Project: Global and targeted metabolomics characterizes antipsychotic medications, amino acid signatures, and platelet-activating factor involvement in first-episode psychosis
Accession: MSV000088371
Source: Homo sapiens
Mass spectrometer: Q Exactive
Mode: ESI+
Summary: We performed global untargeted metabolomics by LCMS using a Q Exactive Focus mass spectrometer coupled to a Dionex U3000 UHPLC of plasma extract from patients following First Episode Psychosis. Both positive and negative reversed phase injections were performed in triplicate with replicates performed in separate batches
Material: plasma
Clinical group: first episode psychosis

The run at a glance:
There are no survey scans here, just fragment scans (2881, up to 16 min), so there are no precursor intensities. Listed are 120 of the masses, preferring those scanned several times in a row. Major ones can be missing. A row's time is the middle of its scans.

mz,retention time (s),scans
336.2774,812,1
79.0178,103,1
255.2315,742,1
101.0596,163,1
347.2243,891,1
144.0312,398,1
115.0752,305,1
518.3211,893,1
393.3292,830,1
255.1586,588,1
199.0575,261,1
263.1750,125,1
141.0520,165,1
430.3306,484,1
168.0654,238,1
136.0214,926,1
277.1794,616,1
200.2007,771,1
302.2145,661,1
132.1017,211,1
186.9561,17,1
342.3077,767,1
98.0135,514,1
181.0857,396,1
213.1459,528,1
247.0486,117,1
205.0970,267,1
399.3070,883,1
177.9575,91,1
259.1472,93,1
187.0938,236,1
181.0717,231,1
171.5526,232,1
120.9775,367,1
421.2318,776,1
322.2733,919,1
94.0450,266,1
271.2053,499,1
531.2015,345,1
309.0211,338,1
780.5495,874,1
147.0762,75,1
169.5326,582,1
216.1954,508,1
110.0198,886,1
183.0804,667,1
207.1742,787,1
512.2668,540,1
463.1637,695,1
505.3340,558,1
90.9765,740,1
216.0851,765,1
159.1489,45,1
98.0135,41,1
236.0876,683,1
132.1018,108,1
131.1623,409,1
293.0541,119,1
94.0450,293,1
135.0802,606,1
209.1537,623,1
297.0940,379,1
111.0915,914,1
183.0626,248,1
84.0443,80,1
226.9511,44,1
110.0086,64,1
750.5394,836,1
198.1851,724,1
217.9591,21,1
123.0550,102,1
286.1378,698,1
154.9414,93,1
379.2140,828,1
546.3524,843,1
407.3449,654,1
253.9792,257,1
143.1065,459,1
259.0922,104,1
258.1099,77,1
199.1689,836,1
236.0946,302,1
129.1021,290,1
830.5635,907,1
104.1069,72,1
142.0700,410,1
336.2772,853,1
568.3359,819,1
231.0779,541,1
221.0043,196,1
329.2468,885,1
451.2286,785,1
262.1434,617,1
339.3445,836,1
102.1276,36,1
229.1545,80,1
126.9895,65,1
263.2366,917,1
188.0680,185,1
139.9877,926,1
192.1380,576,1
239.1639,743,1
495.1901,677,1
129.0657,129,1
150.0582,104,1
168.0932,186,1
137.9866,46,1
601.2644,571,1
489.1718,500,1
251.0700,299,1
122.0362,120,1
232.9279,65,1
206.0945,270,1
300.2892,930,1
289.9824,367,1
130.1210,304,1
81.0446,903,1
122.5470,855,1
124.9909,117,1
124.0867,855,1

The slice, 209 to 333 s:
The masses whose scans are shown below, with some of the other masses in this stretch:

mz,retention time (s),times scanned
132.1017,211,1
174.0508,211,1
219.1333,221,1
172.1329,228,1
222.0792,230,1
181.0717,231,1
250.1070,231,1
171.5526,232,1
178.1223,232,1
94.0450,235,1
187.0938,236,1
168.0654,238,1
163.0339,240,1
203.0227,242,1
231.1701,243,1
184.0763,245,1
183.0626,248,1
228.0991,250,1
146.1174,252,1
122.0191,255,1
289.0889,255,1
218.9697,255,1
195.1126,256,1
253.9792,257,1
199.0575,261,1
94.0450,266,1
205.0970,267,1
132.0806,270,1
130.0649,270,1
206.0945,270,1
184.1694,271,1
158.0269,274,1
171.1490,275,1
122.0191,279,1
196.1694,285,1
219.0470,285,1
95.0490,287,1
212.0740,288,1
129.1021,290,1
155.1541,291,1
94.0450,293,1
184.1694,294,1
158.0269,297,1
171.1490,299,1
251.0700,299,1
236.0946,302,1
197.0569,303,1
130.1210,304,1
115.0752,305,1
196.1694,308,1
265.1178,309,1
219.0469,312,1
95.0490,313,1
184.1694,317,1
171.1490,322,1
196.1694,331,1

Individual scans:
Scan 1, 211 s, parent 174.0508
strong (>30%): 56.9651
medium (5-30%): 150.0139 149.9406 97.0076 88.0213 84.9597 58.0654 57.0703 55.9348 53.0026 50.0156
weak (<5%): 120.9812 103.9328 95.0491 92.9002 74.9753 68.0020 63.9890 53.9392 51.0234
Unknown.

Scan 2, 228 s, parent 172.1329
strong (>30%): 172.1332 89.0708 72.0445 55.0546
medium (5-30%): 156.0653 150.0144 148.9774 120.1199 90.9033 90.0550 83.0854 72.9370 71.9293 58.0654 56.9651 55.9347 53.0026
Composition C9H18NO2+; not identified further. (p = 0.99).
Assigned peaks:
  53.0026 = C3HO+
  55.0546 = C4H7+
  58.0654 = C3H8N+
  72.0445 = C3H6NO+
  83.0854 = C6H11+ loss of C3H7NO2
  90.0550 = C3H8NO2+ loss of C6H10
  172.1332 = precursor

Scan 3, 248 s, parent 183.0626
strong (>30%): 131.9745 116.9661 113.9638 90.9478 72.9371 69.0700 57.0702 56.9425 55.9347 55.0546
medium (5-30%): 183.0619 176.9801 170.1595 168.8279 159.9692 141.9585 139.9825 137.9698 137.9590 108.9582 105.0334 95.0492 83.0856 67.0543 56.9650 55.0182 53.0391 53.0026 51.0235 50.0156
Composition C7H12NaO4+; not identified further. Much of the strong signal is not assigned to this ion.

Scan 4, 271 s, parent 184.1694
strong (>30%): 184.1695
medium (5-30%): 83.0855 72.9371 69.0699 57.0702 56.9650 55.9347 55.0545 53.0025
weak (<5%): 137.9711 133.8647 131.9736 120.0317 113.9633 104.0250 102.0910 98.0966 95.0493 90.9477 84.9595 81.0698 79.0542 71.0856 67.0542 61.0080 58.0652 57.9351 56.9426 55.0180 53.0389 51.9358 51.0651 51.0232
Composition C11H22NO+; not identified further. (p = 0.98).
Assigned peaks:
  51.0232 = C4H3+
  53.0025 = C3HO+
  53.0389 = C4H5+
  55.0180 = C3H3O+
  55.0545 = C4H7+
  57.0702 = C4H9+
  58.0652 = C3H8N+
  67.0542 = C5H7+
  69.0699 = C5H9+
  71.0856 = C5H11+
  79.0542 = C6H7+
  81.0698 = C6H9+
  83.0855 = C6H11+
  95.0493 = C6H7O+
  98.0966 = C6H12N+ loss of C5H10O
  102.0910 = C5H12NO+ loss of C6H10
  184.1695 = precursor

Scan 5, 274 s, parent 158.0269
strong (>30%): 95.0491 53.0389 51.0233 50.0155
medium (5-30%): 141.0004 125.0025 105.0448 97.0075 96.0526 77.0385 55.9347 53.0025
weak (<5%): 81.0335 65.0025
Tentative: Benzenesulfonamide (C6H7NO2S, [M+H]+), NS(=O)(=O)c1ccccc1, or a close isomer.
Assigned peaks:
  50.0155 = C4H2+•
  51.0233 = C4H3+
  53.0389 = C4H5+
  65.0025 = C4HO+ loss of C2H7NOS
  77.0385 = C6H5+ loss of H3NO2S
  81.0335 = C5H5O+ loss of CH3NOS
  95.0491 = C6H7O+ loss of HNOS

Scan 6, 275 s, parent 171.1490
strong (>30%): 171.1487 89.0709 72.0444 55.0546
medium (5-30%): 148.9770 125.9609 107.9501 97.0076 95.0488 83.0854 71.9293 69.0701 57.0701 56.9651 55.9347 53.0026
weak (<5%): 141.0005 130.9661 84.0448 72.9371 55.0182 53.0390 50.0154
Ion C9H19N2O+, likely [M+H]+ of C9H18N2O; structure open. (p = 0.95).
Assigned peaks:
  53.0026 = C3HO+
  55.0546 = C4H7+
  57.0701 = C4H9+
  69.0701 = C5H9+
  72.0444 = C3H6NO+ loss of C6H13N
  83.0854 = C6H11+ loss of C3H8N2O
  89.0709 = C3H9N2O+ loss of C6H10
  171.1487 = precursor
Ranked candidates for C9H18N2O [M+H]+:
  3-Cyclohexyl-1,1-dimethylurea, CN(C)C(=O)NC1CCCCC1, p=31%
  N,N,4,4,6-pentamethyl-5,6-dihydro-1,3-oxazin-2-amine, CC1CC(C)(C)N=C(N(C)C)O1, p=3%
  none of these, p=66%

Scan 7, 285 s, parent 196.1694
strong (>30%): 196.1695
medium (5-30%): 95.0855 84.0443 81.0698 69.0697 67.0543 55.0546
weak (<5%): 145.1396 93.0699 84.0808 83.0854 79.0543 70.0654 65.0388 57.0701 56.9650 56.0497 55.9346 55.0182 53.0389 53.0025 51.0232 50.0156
Ion C12H22NO+, likely [M+H]+ of C12H21NO; structure open. (p = 0.75).
Assigned peaks:
  51.0232 = C4H3+
  53.0025 = C3HO+
  53.0389 = C4H5+
  55.0182 = C3H3O+
  55.0546 = C4H7+
  56.0497 = C3H6N+
  57.0701 = C4H9+
  65.0388 = C5H5+
  67.0543 = C5H7+
  69.0697 = C5H9+
  70.0654 = C4H8N+
  79.0543 = C6H7+
  81.0698 = C6H9+
  83.0854 = C6H11+
  84.0443 = C4H6NO+
  84.0808 = C5H10N+
  93.0699 = C7H9+
  95.0855 = C7H11+
  196.1695 = precursor
Ranked candidates for C12H21NO [M+H]+:
  5-[(E)-oct-1-enyl]pyrrolidin-2-one, CCCCCCC=CC1CCC(=O)N1, p=16%
  none of these, p=84%

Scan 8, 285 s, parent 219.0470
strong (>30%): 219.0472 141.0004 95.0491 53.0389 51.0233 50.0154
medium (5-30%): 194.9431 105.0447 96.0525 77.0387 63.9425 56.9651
Diphenylsulfone, O=S(=O)(c1ccccc1)c1ccccc1; C12H10O2S, [M+H]+. No standard was run. (p = 0.93). Likely class: Benzene and substituted derivatives.
Assigned peaks:
  50.0154 = C4H2+•
  51.0233 = C4H3+
  53.0389 = C4H5+
  77.0387 = C6H5+ phenyl
  95.0491 = C6H7O+
  141.0004 = C6H5O2S+ (*S(=O)(=O)c1ccccc1)
  219.0472 = precursor
Ranked candidates for C12H10O2S [M+H]+:
  Diphenylsulfone, O=S(=O)(c1ccccc1)c1ccccc1, p=93%
  none of these, p=7%

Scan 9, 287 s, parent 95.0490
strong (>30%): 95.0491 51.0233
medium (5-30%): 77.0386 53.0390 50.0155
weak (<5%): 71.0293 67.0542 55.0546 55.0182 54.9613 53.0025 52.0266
Composition C6H7O+; not identified further. (p = 1.00). Likely class: Phenols. Possibly formed in the source.
Assigned peaks:
  50.0155 = C4H2+•
  51.0233 = C4H3+ loss of C2H4O
  53.0025 = C3HO+ loss of C3H6
  53.0390 = C4H5+ loss of C2H2O
  55.0182 = C3H3O+ loss of C3H4
  67.0542 = C5H7+ loss of CO
  77.0386 = C6H5+ loss of H2O
  95.0491 = precursor

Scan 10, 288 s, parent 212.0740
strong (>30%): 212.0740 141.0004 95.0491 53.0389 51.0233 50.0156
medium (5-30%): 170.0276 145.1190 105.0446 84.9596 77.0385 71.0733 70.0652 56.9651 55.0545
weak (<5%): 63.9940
Ion formula probably C10H14NO2S+. (p = 0.54).
Assigned peaks:
  50.0156 = C4H2+•
  51.0233 = C4H3+
  53.0389 = C4H5+
  55.0545 = C4H7+
  70.0652 = C4H8N+
  77.0385 = C6H5+
  95.0491 = C6H7O+
  141.0004 = C6H5O2S+ loss of C4H9N
  170.0276 = C7H8NO2S+ loss of C3H6
  212.0740 = precursor
Ranked candidates for C10H13NO2S [M+H]+:
  1-(benzenesulfonyl)pyrrolidine, O=S(=O)(c1ccccc1)N1CCCC1, p=44%
  none of these, p=56%

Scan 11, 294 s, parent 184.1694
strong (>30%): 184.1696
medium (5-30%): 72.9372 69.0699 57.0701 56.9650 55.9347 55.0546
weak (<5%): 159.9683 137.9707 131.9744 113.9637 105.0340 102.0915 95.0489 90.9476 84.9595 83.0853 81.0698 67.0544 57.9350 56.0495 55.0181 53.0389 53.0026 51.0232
Composition C11H22NO+; not identified further. (p = 0.98).
Assigned peaks:
  51.0232 = C4H3+
  53.0026 = C3HO+
  53.0389 = C4H5+
  55.0181 = C3H3O+
  55.0546 = C4H7+
  56.0495 = C3H6N+
  57.0701 = C4H9+
  67.0544 = C5H7+
  69.0699 = C5H9+
  81.0698 = C6H9+
  83.0853 = C6H11+
  95.0489 = C6H7O+
  102.0915 = C5H12NO+ loss of C6H10
  184.1696 = precursor

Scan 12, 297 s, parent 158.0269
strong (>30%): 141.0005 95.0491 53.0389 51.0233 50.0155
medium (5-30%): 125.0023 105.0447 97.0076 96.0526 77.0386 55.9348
Level 3: C6H7NO2S | [M+H]+ | Benzenesulfonamide or isomer | NS(=O)(=O)c1ccccc1.
Assigned peaks:
  50.0155 = C4H2+•
  51.0233 = C4H3+
  53.0389 = C4H5+
  77.0386 = C6H5+ loss of H3NO2S
  95.0491 = C6H7O+ loss of HNOS

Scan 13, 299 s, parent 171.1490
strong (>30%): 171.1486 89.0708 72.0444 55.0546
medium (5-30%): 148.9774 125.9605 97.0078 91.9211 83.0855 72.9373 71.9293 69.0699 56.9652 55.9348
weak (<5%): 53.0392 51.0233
Ion C9H19N2O+, likely [M+H]+ of C9H18N2O; structure open. (p = 0.96).
Assigned peaks:
  53.0392 = C4H5+
  55.0546 = C4H7+
  69.0699 = C5H9+
  72.0444 = C3H6NO+ loss of C6H13N
  83.0855 = C6H11+ loss of C3H8N2O
  89.0708 = C3H9N2O+ loss of C6H10
  171.1486 = precursor
Ranked candidates for C9H18N2O [M+H]+:
  3-Cyclohexyl-1,1-dimethylurea, CN(C)C(=O)NC1CCCCC1, p=39%
  none of these, p=61%

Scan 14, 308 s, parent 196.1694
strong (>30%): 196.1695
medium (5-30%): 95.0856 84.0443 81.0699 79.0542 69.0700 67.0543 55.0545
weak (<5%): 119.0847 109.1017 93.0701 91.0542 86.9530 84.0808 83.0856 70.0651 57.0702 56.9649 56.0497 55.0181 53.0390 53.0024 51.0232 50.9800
Ion C12H22NO+, likely [M+H]+ of C12H21NO; structure open. (p = 0.75).
Assigned peaks:
  51.0232 = C4H3+
  53.0024 = C3HO+
  53.0390 = C4H5+
  55.0181 = C3H3O+
  55.0545 = C4H7+
  56.0497 = C3H6N+
  57.0702 = C4H9+
  67.0543 = C5H7+
  69.0700 = C5H9+
  70.0651 = C4H8N+
  79.0542 = C6H7+
  81.0699 = C6H9+
  83.0856 = C6H11+
  84.0443 = C4H6NO+
  84.0808 = C5H10N+
  91.0542 = C7H7+
  93.0701 = C7H9+
  95.0856 = C7H11+
  109.1017 = C8H13+ loss of C4H9NO
  119.0847 = C9H11+
  196.1695 = precursor
Ranked candidates for C12H21NO [M+H]+:
  5-[(E)-oct-1-enyl]pyrrolidin-2-one, CCCCCCC=CC1CCC(=O)N1, p=17%
  none of these, p=83%

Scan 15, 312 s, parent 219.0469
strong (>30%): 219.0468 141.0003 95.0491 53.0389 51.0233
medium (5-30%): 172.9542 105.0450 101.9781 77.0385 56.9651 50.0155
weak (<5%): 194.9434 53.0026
Diphenylsulfone, O=S(=O)(c1ccccc1)c1ccccc1; C12H10O2S, [M+H]+. No standard was run. (p = 0.93). Likely class: Benzene and substituted derivatives.
Assigned peaks:
  50.0155 = C4H2+•
  51.0233 = C4H3+
  53.0389 = C4H5+
  77.0385 = C6H5+ phenyl
  95.0491 = C6H7O+
  141.0003 = C6H5O2S+ (*S(=O)(=O)c1ccccc1)
  219.0468 = precursor
Ranked candidates for C12H10O2S [M+H]+:
  Diphenylsulfone, O=S(=O)(c1ccccc1)c1ccccc1, p=93%
  none of these, p=7%

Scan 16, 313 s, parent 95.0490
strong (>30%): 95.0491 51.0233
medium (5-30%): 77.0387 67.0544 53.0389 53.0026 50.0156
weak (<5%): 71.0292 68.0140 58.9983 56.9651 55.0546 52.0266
Composition C6H7O+; not identified further. (p = 1.00). Likely class: Phenols. Possibly formed in the source.
Assigned peaks:
  50.0156 = C4H2+•
  51.0233 = C4H3+ loss of C2H4O
  53.0026 = C3HO+ loss of C3H6
  53.0389 = C4H5+ loss of C2H2O
  67.0544 = C5H7+ loss of CO
  77.0387 = C6H5+ loss of H2O
  95.0491 = precursor

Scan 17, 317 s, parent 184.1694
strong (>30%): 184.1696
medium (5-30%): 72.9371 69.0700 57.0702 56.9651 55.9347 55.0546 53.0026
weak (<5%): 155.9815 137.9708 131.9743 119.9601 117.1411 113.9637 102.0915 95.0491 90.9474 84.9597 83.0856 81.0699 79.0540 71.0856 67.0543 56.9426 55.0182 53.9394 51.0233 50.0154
Composition C11H22NO+; not identified further. (p = 0.98).
Assigned peaks:
  51.0233 = C4H3+
  53.0026 = C3HO+
  55.0182 = C3H3O+
  55.0546 = C4H7+
  57.0702 = C4H9+
  67.0543 = C5H7+
  69.0700 = C5H9+
  71.0856 = C5H11+
  79.0540 = C6H7+
  81.0699 = C6H9+
  83.0856 = C6H11+
  95.0491 = C6H7O+
  102.0915 = C5H12NO+ loss of C6H10
  184.1696 = precursor

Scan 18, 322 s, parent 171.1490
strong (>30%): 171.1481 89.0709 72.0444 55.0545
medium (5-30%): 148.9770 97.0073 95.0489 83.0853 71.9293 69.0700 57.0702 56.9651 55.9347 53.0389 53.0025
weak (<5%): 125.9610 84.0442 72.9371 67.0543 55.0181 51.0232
Ion C9H19N2O+, likely [M+H]+ of C9H18N2O; structure open. (p = 0.95).
Assigned peaks:
  53.0025 = C3HO+
  53.0389 = C4H5+
  55.0545 = C4H7+
  57.0702 = C4H9+
  69.0700 = C5H9+
  72.0444 = C3H6NO+ loss of C6H13N
  83.0853 = C6H11+ loss of C3H8N2O
  89.0709 = C3H9N2O+ loss of C6H10
  171.1481 = precursor
Ranked candidates for C9H18N2O [M+H]+:
  3-Cyclohexyl-1,1-dimethylurea, CN(C)C(=O)NC1CCCCC1, p=31%
  N,N,4,4,6-pentamethyl-5,6-dihydro-1,3-oxazin-2-amine, CC1CC(C)(C)N=C(N(C)C)O1, p=3%
  none of these, p=66%

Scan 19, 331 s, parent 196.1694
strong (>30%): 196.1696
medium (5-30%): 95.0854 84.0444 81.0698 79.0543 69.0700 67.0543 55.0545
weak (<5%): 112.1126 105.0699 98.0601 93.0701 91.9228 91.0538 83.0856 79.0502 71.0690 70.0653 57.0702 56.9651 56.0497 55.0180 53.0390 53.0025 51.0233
Ion C12H22NO+, likely [M+H]+ of C12H21NO; structure open. (p = 0.74).
Assigned peaks:
  51.0233 = C4H3+
  53.0025 = C3HO+
  53.0390 = C4H5+
  55.0180 = C3H3O+
  55.0545 = C4H7+
  56.0497 = C3H6N+
  57.0702 = C4H9+
  67.0543 = C5H7+
  69.0700 = C5H9+
  70.0653 = C4H8N+
  79.0543 = C6H7+
  81.0698 = C6H9+
  83.0856 = C6H11+
  84.0444 = C4H6NO+
  91.0538 = C7H7+
  93.0701 = C7H9+
  95.0854 = C7H11+
  98.0601 = C5H8NO+ loss of C7H14
  105.0699 = C8H9+
  112.1126 = C7H14N+ loss of C5H8O
  196.1696 = precursor
Ranked candidates for C12H21NO [M+H]+:
  5-[(E)-oct-1-enyl]pyrrolidin-2-one, CCCCCCC=CC1CCC(=O)N1, p=16%
  none of these, p=84%

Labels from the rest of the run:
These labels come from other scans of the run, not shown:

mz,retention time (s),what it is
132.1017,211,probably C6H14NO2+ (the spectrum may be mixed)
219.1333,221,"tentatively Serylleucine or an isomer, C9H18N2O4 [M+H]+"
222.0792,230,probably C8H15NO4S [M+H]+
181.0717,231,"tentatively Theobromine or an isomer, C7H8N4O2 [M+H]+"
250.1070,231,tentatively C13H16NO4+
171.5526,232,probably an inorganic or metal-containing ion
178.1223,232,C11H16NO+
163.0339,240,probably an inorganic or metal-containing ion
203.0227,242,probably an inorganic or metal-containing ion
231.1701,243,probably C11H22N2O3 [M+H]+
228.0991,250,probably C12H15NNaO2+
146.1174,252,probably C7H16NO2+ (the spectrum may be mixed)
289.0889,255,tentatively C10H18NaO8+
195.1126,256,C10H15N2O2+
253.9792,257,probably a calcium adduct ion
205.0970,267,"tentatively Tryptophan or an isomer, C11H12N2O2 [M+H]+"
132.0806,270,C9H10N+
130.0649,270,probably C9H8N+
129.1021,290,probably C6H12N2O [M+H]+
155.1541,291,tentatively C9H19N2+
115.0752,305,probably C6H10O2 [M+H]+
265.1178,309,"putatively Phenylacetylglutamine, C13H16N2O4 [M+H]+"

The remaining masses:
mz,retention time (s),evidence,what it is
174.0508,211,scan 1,unknown
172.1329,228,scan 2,C9H18NO2+
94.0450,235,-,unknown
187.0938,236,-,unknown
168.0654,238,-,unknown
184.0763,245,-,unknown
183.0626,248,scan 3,probably C7H12NaO4+ (the spectrum may be mixed)
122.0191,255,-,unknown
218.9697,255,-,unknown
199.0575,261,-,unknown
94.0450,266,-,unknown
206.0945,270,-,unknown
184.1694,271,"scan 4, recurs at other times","C11H22NO+ (perhaps background, or a peak's tail)"
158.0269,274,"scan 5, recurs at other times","tentatively Benzenesulfonamide or an isomer, C6H7NO2S [M+H]+ (perhaps background, or a peak's tail)"
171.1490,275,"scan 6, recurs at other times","probably C9H18N2O [M+H]+ (perhaps background, or a peak's tail)"
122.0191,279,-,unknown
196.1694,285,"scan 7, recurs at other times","probably C12H21NO [M+H]+ (perhaps background, or a peak's tail)"
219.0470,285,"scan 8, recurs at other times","Diphenylsulfone, C12H10O2S [M+H]+, usually a lab contaminant (perhaps background, or a peak's tail)"
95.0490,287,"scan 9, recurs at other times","C6H7O+ (perhaps background, or a peak's tail)"
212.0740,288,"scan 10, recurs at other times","tentatively C10H14NO2S+ (perhaps background, or a peak's tail)"
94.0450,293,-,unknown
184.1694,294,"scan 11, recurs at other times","C11H22NO+ (perhaps background, or a peak's tail)"
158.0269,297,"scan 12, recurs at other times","tentatively Benzenesulfonamide or an isomer, C6H7NO2S [M+H]+ (perhaps background, or a peak's tail)"
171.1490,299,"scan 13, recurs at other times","probably C9H18N2O [M+H]+ (perhaps background, or a peak's tail)"
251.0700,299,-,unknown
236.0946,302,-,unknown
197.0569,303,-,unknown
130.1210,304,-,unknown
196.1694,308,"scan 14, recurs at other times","probably C12H21NO [M+H]+ (perhaps background, or a peak's tail)"
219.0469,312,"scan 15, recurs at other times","Diphenylsulfone, C12H10O2S [M+H]+, usually a lab contaminant (perhaps background, or a peak's tail)"
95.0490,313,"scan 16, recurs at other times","C6H7O+ (perhaps background, or a peak's tail)"
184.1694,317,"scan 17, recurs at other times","C11H22NO+ (perhaps background, or a peak's tail)"
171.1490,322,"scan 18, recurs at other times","probably C9H18N2O [M+H]+ (perhaps background, or a peak's tail)"
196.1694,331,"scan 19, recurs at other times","probably C12H21NO [M+H]+ (perhaps background, or a peak's tail)"